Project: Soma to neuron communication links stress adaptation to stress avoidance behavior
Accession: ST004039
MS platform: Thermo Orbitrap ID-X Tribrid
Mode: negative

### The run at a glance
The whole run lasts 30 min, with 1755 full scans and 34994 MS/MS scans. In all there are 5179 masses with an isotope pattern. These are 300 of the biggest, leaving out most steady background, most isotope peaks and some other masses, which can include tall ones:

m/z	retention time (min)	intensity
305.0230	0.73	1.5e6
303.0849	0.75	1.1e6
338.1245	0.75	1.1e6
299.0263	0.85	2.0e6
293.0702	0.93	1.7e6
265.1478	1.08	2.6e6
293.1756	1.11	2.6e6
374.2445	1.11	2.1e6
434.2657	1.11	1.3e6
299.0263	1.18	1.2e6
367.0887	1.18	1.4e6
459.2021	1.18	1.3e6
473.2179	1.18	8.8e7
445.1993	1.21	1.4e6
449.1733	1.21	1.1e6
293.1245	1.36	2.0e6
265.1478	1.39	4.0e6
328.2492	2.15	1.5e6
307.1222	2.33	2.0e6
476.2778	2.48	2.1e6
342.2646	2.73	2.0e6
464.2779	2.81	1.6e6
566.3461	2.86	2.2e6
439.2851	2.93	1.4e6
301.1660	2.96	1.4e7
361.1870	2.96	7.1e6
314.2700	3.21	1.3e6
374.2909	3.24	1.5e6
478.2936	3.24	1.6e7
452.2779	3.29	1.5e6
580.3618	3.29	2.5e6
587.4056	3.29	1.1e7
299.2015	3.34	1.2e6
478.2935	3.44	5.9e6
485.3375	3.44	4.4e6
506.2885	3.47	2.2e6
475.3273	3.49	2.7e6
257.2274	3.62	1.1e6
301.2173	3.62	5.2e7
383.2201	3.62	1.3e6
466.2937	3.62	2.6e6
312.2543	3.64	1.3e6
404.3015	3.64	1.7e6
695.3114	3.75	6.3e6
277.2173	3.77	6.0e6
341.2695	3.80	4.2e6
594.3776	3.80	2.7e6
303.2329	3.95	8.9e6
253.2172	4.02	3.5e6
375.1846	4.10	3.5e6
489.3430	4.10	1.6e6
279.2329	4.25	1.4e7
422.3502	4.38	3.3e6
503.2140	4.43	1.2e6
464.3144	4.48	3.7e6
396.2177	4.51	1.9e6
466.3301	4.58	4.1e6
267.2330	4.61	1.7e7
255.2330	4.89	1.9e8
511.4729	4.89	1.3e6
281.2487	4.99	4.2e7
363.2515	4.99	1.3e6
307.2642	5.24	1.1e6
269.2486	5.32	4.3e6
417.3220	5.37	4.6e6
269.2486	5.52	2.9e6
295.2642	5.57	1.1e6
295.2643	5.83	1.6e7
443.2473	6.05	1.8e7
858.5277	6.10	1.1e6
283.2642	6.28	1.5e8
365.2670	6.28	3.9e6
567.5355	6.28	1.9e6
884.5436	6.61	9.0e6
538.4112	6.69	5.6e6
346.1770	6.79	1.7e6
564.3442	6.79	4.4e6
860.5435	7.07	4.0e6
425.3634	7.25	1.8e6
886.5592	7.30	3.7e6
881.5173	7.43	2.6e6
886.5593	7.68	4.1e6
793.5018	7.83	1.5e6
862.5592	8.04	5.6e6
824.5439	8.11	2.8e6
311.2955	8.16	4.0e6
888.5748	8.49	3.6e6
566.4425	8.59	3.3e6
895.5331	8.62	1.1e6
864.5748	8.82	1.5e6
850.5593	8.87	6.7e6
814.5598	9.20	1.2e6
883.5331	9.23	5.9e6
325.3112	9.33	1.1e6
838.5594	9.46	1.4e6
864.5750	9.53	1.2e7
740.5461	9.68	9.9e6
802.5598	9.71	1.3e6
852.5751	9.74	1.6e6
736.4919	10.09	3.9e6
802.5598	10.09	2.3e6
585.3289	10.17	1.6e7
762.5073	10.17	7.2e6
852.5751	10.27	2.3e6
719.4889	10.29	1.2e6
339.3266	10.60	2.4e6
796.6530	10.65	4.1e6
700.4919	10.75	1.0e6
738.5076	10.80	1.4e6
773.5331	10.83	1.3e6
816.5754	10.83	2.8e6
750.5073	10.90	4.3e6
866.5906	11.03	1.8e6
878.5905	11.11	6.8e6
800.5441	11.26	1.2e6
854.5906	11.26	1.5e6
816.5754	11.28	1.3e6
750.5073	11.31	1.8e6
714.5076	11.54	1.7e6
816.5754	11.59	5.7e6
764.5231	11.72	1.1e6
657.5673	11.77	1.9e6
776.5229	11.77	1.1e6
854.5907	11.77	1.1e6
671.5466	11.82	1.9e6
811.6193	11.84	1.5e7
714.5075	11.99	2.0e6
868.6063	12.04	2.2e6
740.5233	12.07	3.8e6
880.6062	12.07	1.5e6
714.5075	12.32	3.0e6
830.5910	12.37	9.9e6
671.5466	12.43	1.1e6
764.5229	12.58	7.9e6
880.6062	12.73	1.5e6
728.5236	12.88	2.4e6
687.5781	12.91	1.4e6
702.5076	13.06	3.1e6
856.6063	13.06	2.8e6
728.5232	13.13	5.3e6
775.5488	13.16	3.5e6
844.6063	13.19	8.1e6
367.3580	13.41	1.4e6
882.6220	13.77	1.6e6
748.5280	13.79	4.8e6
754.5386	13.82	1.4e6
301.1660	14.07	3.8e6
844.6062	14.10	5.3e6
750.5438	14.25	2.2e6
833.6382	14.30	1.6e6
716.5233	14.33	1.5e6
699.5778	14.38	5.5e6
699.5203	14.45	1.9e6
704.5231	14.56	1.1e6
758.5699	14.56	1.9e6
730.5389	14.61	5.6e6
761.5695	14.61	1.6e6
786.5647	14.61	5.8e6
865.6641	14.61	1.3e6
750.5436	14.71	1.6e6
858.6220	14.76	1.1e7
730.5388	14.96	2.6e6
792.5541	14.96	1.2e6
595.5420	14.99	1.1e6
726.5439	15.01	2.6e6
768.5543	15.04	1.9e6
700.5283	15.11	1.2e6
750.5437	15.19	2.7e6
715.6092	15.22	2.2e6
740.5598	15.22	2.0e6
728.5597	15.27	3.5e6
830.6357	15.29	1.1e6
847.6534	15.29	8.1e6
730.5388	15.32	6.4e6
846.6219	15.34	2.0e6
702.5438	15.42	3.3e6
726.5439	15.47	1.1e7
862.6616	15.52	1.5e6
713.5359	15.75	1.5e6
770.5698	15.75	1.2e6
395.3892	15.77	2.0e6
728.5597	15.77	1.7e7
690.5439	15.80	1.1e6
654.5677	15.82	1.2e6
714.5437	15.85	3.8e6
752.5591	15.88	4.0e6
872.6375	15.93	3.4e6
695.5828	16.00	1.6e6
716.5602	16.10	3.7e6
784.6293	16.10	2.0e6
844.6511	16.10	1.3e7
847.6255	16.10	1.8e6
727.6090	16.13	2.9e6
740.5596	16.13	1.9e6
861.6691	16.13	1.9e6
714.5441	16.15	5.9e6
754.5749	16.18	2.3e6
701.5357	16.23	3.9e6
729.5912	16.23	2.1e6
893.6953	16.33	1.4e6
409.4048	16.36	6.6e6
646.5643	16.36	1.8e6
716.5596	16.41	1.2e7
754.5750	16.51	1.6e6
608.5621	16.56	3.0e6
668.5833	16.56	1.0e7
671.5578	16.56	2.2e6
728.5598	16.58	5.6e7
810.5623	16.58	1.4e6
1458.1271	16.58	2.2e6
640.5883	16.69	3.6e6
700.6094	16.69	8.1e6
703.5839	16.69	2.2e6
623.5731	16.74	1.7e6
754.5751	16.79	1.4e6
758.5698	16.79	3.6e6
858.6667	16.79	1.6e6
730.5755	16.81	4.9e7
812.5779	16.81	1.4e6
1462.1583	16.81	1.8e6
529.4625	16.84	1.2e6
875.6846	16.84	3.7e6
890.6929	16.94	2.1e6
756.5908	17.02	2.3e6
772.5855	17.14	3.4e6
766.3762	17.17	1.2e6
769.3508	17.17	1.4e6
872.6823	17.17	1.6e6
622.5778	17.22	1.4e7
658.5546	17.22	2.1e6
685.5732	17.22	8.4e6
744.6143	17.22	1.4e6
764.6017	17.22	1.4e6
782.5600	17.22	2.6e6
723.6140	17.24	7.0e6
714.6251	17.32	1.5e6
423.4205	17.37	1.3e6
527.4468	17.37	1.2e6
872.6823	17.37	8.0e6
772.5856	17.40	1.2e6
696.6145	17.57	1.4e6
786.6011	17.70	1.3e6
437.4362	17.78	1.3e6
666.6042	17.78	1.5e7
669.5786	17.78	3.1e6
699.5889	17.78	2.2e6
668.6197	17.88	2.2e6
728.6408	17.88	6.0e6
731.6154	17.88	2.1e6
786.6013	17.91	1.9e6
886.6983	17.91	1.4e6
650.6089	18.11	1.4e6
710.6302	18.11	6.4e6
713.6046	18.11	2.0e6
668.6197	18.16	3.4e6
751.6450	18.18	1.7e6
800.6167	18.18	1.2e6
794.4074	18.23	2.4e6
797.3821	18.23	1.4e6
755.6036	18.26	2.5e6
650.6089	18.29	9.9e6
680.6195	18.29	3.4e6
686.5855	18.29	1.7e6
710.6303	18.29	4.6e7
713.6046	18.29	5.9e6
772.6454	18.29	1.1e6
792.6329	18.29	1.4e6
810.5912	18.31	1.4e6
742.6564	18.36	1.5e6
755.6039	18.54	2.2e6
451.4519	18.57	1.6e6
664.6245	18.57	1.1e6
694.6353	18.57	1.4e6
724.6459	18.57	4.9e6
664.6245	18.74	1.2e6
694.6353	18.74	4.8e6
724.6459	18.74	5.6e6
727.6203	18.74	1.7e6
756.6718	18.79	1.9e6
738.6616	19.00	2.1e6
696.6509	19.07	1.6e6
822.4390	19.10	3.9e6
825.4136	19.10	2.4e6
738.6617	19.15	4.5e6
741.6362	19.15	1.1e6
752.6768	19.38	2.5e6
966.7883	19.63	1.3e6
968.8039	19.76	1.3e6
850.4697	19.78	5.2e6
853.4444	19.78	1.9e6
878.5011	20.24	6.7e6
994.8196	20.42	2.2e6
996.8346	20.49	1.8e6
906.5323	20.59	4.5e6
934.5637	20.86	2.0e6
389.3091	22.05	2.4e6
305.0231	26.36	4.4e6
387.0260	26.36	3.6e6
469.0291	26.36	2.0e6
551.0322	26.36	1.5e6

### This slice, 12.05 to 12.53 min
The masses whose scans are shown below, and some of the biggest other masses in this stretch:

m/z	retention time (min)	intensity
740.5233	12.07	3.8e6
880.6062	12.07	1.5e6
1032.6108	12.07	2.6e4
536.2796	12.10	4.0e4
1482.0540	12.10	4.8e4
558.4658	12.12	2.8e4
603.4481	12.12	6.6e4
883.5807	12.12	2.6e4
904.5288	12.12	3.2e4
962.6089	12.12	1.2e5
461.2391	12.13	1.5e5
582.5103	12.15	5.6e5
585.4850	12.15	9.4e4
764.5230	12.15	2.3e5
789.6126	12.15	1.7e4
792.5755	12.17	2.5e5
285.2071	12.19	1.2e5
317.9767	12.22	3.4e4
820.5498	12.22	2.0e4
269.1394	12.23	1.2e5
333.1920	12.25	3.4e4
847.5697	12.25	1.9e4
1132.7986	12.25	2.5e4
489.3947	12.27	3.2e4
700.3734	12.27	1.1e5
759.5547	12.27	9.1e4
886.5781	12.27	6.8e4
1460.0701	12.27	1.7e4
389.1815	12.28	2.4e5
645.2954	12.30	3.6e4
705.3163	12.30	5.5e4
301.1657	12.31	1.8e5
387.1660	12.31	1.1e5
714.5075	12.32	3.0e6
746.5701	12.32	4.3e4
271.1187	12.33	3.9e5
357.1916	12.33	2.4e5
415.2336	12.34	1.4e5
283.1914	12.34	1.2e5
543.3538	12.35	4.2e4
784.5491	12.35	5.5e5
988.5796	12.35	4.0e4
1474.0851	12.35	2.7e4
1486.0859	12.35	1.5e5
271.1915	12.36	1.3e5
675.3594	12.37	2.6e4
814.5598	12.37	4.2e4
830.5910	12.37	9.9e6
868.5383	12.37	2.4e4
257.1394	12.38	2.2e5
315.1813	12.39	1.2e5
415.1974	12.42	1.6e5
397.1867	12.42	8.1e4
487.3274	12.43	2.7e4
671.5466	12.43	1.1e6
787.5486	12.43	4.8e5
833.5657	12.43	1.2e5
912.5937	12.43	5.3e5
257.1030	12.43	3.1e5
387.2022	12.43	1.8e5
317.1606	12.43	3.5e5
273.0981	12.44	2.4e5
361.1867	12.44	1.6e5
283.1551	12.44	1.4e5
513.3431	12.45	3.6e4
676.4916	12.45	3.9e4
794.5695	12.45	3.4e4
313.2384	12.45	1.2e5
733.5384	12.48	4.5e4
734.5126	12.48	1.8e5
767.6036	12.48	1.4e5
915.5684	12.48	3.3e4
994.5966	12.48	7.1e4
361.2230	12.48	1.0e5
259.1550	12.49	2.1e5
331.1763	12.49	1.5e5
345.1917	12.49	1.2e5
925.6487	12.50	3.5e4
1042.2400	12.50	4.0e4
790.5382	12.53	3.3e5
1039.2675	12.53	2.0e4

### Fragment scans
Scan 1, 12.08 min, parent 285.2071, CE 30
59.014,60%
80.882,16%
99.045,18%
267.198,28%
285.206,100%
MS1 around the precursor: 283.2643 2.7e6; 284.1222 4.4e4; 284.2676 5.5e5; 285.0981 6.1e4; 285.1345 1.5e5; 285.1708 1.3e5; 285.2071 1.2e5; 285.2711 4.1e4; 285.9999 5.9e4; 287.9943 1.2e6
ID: C16H29O4-; most likely C16H30O4 as [M-H]-. No structure assigned. Estimated probability 0.82. The spectrum may be mixed.
Assigned peaks:
59.014 C2H3O2-
99.045 C5H7O2- loss of C11H22O2
285.206 C16H29O4- (precursor)

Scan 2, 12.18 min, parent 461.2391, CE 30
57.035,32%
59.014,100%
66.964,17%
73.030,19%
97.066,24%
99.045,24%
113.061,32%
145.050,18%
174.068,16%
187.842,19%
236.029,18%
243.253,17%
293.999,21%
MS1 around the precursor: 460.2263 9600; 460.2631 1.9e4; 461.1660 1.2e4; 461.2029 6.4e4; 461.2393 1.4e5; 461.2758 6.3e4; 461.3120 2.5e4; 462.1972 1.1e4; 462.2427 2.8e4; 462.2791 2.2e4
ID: Best ion formula, uncertain: C22H37O10-. Estimated probability 0.81. The spectrum may be mixed.
Assigned peaks:
57.035 C3H5O-
59.014 C2H3O2-
73.030 C3H5O2-
97.066 C6H9O-
99.045 C5H7O2-
113.061 C6H9O2-
145.050 C6H9O4-
174.068 C11H10O2-•

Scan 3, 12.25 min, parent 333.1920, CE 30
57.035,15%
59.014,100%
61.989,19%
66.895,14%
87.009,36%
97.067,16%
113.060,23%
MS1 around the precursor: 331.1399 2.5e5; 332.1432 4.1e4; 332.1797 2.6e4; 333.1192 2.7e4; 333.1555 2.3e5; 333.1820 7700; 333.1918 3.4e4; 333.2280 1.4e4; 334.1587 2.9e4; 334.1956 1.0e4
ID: Best ion formula, uncertain: C16H29O7-. A better scan would help confirm this. Estimated probability 0.83. The spectrum may be mixed.
Assigned peaks:
57.035 C3H5O-
59.014 C2H3O2-
87.009 C3H3O3-
97.067 C6H9O-
113.060 C6H9O2-

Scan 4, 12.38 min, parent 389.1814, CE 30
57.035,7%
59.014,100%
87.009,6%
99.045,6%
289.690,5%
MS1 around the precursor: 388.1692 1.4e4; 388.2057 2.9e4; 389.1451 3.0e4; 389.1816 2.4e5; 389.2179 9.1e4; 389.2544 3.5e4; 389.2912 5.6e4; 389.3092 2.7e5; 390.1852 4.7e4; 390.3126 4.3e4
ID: Ion formula C18H29O9-; adduct and structure open. Estimated probability 0.99.
Assigned peaks:
57.035 C3H5O-
59.014 C2H3O2-
87.009 C3H3O3-
99.045 C5H7O2-

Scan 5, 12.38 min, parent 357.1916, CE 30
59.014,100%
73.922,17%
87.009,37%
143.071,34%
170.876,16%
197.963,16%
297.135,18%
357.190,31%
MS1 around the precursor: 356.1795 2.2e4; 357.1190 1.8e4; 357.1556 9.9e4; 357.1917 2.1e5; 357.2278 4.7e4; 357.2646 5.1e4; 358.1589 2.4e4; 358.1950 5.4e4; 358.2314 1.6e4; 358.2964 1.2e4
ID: Ion formula C18H29O7-; adduct and structure open. Estimated probability 0.98.
Assigned peaks:
59.014 C2H3O2-
87.009 C3H3O3-
143.071 C7H11O3-
297.135 C15H21O6- loss of C3H8O
357.190 C18H29O7- (precursor)

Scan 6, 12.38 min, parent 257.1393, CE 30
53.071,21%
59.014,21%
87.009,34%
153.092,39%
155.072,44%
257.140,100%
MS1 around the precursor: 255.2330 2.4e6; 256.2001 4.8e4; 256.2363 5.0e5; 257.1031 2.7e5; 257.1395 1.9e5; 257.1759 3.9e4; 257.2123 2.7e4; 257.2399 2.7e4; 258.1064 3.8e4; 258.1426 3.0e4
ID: Ion formula C13H21O5-; adduct and structure open. Estimated probability 0.94.
Assigned peaks:
59.014 C2H3O2- loss of C11H18O3
87.009 C3H3O3- loss of C10H18O2
153.092 C9H13O2- loss of C4H8O3
155.072 C8H11O3- loss of C5H10O2
257.140 C13H21O5- (precursor)

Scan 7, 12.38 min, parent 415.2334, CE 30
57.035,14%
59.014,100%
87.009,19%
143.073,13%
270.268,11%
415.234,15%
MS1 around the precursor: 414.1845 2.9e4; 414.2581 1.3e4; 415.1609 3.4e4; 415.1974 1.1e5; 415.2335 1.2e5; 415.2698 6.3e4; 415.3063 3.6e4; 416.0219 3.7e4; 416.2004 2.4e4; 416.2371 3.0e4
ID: Ion formula C21H35O8-; adduct and structure open. Estimated probability 0.99.
Assigned peaks:
57.035 C3H5O-
59.014 C2H3O2-
87.009 C3H3O3-
415.234 C21H35O8- (precursor)

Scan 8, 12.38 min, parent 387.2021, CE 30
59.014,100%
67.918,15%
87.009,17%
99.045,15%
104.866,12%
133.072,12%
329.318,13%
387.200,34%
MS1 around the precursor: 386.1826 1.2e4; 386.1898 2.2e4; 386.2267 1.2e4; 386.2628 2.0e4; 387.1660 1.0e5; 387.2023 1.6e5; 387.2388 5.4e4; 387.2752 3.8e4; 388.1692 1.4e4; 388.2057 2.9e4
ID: Ion formula C19H31O8-; adduct and structure open. Estimated probability 0.99.
Assigned peaks:
59.014 C2H3O2-
87.009 C3H3O3-
99.045 C5H7O2-
387.200 C19H31O8- (precursor)

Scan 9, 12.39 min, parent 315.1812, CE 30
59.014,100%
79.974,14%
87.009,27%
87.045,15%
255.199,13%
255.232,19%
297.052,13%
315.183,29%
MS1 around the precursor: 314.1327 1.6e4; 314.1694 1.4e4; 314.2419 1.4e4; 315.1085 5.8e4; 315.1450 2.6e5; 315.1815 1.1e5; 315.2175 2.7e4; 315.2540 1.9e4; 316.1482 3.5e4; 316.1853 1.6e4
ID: Ion formula C16H27O6-; adduct and structure open. Estimated probability 0.99.
Assigned peaks:
59.014 C2H3O2-
87.009 C3H3O3-
87.045 C4H7O2-
315.183 C16H27O6- (precursor)

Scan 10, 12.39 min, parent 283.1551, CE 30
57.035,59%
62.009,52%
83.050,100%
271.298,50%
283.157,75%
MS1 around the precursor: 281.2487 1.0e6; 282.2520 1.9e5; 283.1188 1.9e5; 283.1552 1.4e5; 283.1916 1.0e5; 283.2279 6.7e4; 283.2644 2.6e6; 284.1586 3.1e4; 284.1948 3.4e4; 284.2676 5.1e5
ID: Ion formula C15H23O5-; adduct and structure open. Estimated probability 0.91.
Assigned peaks:
57.035 C3H5O-
83.050 C5H7O-
283.157 C15H23O5- (precursor)

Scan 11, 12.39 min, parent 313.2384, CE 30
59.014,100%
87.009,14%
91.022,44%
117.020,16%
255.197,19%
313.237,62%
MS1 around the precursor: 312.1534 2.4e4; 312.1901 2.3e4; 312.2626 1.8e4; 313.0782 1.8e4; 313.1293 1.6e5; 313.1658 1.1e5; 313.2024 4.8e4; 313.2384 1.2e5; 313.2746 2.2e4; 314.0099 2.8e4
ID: Ion formula C18H33O4-; adduct and structure open. Estimated probability 0.96.
Assigned peaks:
59.014 C2H3O2-
87.009 C3H3O3-
117.020 C4H5O4- loss of C14H28
255.197 C15H27O3- loss of C3H6O
313.237 C18H33O4- (precursor)

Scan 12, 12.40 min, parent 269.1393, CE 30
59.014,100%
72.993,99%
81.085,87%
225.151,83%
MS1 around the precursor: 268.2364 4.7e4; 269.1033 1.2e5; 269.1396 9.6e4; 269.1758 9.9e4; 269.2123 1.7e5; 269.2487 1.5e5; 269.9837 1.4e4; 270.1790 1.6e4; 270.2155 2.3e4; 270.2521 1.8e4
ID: Ion formula C14H21O5-; adduct and structure open. Estimated probability 0.97.
Assigned peaks:
59.014 C2H3O2-
72.993 C2HO3- loss of C12H20O2

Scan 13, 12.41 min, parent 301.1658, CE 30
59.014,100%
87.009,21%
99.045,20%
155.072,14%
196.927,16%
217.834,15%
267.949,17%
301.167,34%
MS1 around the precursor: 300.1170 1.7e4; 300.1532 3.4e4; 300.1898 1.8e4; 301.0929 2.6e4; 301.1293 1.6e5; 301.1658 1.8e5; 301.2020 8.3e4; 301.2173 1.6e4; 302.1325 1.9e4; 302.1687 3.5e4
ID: Ion formula C15H25O6-; adduct and structure open. Estimated probability 0.99.
Assigned peaks:
59.014 C2H3O2-
87.009 C3H3O3-
99.045 C5H7O2-
155.072 C8H11O3- loss of C7H14O3
301.167 C15H25O6- (precursor)

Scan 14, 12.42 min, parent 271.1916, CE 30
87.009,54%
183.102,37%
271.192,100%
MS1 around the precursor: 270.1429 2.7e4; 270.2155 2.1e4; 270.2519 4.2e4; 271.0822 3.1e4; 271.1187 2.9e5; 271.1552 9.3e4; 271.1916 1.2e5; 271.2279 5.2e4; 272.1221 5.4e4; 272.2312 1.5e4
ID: Ion formula C15H27O4-; adduct and structure open. Estimated probability 0.97.
Assigned peaks:
87.009 C3H3O3- loss of C12H24O
183.102 C10H15O3- loss of C5H12O
271.192 C15H27O4- (precursor)

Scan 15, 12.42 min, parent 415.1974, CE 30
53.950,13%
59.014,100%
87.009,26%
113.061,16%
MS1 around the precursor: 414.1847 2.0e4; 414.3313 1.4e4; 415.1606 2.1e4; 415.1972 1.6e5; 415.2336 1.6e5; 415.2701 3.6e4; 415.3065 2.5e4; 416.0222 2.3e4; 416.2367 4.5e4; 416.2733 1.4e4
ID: Ion formula C20H31O9-; adduct and structure open. Estimated probability 0.98.
Assigned peaks:
59.014 C2H3O2-
87.009 C3H3O3-
113.061 C6H9O2-

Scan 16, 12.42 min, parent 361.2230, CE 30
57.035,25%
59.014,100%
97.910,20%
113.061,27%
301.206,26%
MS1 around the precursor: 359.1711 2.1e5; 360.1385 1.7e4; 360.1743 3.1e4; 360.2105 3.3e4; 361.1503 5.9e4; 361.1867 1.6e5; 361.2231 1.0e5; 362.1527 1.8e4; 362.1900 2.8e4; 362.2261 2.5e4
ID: Ion formula C18H33O7-; adduct and structure open. Estimated probability 0.92.
Assigned peaks:
57.035 C3H5O-
59.014 C2H3O2-
113.061 C6H9O2-

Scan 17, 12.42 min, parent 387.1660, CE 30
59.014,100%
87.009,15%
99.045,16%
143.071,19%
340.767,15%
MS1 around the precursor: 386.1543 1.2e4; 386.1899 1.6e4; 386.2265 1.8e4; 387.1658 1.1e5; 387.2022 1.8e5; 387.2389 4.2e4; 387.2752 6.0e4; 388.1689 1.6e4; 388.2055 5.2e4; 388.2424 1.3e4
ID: Ion formula C18H27O9-; adduct and structure open. Estimated probability 0.99.
Assigned peaks:
59.014 C2H3O2-
87.009 C3H3O3-
99.045 C5H7O2-
143.071 C7H11O3-

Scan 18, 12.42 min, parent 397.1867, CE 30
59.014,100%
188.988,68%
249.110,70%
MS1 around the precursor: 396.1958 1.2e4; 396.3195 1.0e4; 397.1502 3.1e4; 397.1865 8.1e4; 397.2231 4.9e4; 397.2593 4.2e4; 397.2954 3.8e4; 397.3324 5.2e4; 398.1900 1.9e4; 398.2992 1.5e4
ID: Ion formula C20H29O8-; adduct and structure open. Another ion of the same compound would help confirm this. The spectrum may be mixed.

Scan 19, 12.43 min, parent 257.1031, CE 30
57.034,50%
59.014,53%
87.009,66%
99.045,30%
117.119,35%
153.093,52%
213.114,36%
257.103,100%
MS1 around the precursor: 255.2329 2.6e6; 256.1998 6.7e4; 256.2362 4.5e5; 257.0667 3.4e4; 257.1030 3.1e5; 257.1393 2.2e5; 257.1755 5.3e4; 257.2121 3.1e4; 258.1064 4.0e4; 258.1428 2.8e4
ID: Ion formula C12H17O6-; adduct and structure open. Estimated probability 0.99.
Assigned peaks:
57.034 C3H5O-
59.014 C2H3O2- loss of C10H14O4
87.009 C3H3O3- loss of C9H14O3
99.045 C5H7O2- loss of C7H10O4
153.093 C9H13O2- loss of C3H4O4
213.114 C11H17O4- loss of CO2
257.103 C12H17O6- (precursor)

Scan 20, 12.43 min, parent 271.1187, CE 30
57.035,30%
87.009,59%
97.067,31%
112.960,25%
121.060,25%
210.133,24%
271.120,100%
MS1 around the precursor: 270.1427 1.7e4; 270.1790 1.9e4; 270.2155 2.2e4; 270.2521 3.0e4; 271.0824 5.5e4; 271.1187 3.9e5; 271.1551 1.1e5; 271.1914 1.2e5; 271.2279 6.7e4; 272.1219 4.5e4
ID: Ion formula C13H19O6-; adduct and structure open. Estimated probability 0.96.
Assigned peaks:
57.035 C3H5O-
87.009 C3H3O3- loss of C10H16O3
97.067 C6H9O- loss of C7H10O5
271.120 C13H19O6- (precursor)

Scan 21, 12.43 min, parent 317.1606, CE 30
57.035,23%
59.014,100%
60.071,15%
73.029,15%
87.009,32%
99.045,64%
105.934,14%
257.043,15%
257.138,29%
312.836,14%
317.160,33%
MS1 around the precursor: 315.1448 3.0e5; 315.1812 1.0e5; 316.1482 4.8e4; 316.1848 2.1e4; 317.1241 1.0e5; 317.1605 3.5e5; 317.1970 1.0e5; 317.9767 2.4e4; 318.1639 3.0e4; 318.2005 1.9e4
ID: Ion formula C15H25O7-; adduct and structure open. Estimated probability 0.92.
Assigned peaks:
57.035 C3H5O-
59.014 C2H3O2-
73.029 C3H5O2-
87.009 C3H3O3-
99.045 C5H7O2-
317.160 C15H25O7- (precursor)

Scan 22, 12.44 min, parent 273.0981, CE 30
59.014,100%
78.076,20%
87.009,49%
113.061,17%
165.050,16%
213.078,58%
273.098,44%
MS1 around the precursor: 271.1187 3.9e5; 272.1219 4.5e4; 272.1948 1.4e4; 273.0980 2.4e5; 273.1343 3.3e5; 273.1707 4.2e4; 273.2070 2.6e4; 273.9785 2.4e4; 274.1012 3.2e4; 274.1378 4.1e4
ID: Ion formula C12H17O7-; adduct and structure open. Estimated probability 0.99.
Assigned peaks:
59.014 C2H3O2-
87.009 C3H3O3- loss of C9H14O4
113.061 C6H9O2- loss of C6H8O5
213.078 C10H13O5- loss of C2H4O2
273.098 C12H17O7- (precursor)

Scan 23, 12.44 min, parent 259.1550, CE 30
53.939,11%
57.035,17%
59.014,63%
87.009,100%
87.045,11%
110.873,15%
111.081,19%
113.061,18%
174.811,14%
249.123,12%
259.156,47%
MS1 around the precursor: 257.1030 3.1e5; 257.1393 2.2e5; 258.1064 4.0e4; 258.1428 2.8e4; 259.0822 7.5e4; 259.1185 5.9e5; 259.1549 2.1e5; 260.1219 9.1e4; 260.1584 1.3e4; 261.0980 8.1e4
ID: Ion formula C13H23O5-; adduct and structure open. Estimated probability 1.00.
Assigned peaks:
57.035 C3H5O-
59.014 C2H3O2-
87.009 C3H3O3- loss of C10H20O2
87.045 C4H7O2- loss of C9H16O3
111.081 C7H11O- loss of C6H12O4
113.061 C6H9O2- loss of C7H14O3
259.156 C13H23O5- (precursor)

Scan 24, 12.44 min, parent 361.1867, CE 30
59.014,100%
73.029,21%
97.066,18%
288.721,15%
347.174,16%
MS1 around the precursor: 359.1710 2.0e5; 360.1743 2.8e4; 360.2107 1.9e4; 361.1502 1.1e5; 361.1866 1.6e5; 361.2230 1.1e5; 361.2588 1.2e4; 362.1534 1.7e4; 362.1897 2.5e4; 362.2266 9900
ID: Ion formula C17H29O8-; adduct and structure open. Estimated probability 0.98.
Assigned peaks:
59.014 C2H3O2-
73.029 C3H5O2-
97.066 C6H9O-

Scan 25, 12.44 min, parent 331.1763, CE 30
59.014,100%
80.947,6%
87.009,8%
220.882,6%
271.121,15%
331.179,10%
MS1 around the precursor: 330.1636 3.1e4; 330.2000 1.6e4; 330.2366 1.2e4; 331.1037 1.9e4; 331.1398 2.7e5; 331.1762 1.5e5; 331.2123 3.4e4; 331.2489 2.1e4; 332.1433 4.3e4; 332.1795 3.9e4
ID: Ion formula C16H27O7-; adduct and structure open. Estimated probability 0.98.
Assigned peaks:
59.014 C2H3O2-
87.009 C3H3O3-
331.179 C16H27O7- (precursor)

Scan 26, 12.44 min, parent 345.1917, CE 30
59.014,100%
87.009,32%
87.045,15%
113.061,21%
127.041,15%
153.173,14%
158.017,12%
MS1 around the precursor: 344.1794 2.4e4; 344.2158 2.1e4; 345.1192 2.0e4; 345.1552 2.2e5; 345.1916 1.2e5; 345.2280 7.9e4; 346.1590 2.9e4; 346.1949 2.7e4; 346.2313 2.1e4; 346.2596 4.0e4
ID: Ion formula C17H29O7-; adduct and structure open. Estimated probability 0.97.
Assigned peaks:
59.014 C2H3O2-
87.009 C3H3O3-
87.045 C4H7O2-
113.061 C6H9O2-

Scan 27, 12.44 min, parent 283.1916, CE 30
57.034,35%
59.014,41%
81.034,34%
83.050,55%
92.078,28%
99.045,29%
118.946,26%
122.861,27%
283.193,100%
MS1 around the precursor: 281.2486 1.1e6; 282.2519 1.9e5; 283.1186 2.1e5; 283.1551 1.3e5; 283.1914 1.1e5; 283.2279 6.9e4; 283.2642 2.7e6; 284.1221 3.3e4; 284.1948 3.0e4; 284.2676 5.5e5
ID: Ion formula C16H27O4-; adduct and structure open. Estimated probability 0.99.
Assigned peaks:
57.034 C3H5O-
59.014 C2H3O2-
81.034 C5H5O-
83.050 C5H7O-
99.045 C5H7O2- loss of C11H20O2
283.193 C16H27O4- (precursor)

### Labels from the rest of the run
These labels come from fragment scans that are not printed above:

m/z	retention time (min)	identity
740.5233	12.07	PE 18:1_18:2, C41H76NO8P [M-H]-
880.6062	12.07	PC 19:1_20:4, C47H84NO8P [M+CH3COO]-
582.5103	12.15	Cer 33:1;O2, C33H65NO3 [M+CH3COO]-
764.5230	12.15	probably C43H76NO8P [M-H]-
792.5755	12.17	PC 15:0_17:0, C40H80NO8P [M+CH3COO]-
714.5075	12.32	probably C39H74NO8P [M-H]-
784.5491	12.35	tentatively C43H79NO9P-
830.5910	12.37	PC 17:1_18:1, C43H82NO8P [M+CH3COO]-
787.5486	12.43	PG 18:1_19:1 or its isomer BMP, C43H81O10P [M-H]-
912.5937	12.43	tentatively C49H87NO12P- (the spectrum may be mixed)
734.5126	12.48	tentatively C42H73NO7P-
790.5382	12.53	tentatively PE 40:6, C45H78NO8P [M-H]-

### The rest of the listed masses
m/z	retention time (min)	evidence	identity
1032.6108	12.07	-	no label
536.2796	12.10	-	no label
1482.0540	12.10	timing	probably [2M-H]- of the molecule that gives 740.5233 (PE 18:1_18:2)
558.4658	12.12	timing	probably [M+Cl]- of the molecule that gives 582.5103 (Cer 33:1;O2)
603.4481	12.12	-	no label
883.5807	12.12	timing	probably [M+NO3]- of the molecule that gives 880.6062 (PC 19:1_20:4)
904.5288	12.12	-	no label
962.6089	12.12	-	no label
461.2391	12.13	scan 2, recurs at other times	tentatively C22H37O10- (the spectrum may be mixed) (perhaps background, or a peak's tail)
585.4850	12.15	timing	probably [M+NO3]- of the molecule that gives 582.5103 (Cer 33:1;O2)
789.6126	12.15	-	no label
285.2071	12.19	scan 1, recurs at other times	probably C16H30O4 [M-H]- (the spectrum may be mixed) (perhaps background, or a peak's tail)
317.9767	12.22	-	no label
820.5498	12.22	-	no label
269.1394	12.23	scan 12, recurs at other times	C14H21O5- (perhaps background, or a peak's tail)
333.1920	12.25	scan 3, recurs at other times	tentatively C16H29O7- (the spectrum may be mixed) (perhaps background, or a peak's tail)
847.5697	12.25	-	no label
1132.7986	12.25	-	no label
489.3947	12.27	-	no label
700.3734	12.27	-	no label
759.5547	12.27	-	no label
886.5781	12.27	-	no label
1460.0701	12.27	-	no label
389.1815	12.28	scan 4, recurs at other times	C18H29O9- (perhaps background, or a peak's tail)
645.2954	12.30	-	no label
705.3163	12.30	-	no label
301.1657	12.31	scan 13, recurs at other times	C15H25O6- (perhaps background, or a peak's tail)
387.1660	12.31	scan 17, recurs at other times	C18H27O9- (perhaps background, or a peak's tail)
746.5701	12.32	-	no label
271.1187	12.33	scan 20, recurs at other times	C13H19O6- (perhaps background, or a peak's tail)
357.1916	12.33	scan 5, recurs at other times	C18H29O7- (perhaps background, or a peak's tail)
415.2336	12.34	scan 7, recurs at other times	C21H35O8- (perhaps background, or a peak's tail)
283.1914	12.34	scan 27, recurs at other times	C16H27O4- (perhaps background, or a peak's tail)
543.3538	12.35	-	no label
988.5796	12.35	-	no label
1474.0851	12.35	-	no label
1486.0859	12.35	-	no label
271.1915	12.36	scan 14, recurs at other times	C15H27O4- (perhaps background, or a peak's tail)
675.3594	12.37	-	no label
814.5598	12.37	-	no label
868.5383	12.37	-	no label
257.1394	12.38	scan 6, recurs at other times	C13H21O5- (perhaps background, or a peak's tail)
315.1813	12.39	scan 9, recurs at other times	C16H27O6- (perhaps background, or a peak's tail)
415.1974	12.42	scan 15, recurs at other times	C20H31O9- (perhaps background, or a peak's tail)
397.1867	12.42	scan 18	probably C20H29O8- (the spectrum may be mixed)
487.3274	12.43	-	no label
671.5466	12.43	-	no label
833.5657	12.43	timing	probably [M+NO3]- of the molecule that gives 830.5910 (PC 17:1_18:1)
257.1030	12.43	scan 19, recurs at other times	C12H17O6- (perhaps background, or a peak's tail)
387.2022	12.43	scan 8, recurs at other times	C19H31O8- (perhaps background, or a peak's tail)
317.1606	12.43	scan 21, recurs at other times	C15H25O7- (perhaps background, or a peak's tail)
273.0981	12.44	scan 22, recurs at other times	C12H17O7- (perhaps background, or a peak's tail)
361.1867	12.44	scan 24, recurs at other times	C17H29O8- (perhaps background, or a peak's tail)
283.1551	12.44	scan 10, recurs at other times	C15H23O5- (perhaps background, or a peak's tail)
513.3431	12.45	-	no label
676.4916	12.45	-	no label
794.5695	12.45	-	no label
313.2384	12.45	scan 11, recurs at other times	C18H33O4- (perhaps background, or a peak's tail)
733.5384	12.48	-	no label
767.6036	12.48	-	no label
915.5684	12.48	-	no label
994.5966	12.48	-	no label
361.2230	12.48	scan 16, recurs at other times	C18H33O7- (perhaps background, or a peak's tail)
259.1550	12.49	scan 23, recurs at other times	C13H23O5- (perhaps background, or a peak's tail)
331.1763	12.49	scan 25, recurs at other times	C16H27O7- (perhaps background, or a peak's tail)
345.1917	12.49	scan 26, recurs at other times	C17H29O7- (perhaps background, or a peak's tail)
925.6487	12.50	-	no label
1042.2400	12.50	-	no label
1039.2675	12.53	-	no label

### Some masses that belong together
- At 12.07 min, 2 masses probably come from one molecule, PE 18:1_18:2 (C41H76NO8P): 740.5233 [M-H]- and 1482.0540 [2M-H]-.
- At 12.07 min, 2 masses probably come from one molecule, PC 19:1_20:4 (C47H84NO8P): 880.6062 [M+CH3COO]- and 883.5807 [M+NO3]-.
- At 12.15 min, 3 masses probably come from one molecule, Cer 33:1;O2 (C33H65NO3): 582.5103 [M+CH3COO]-, 558.4658 [M+Cl]- and 585.4850 [M+NO3]-.
- At 12.37 min, 2 masses probably come from one molecule, PC 17:1_18:1 (C43H82NO8P): 830.5910 [M+CH3COO]- and 833.5657 [M+NO3]-.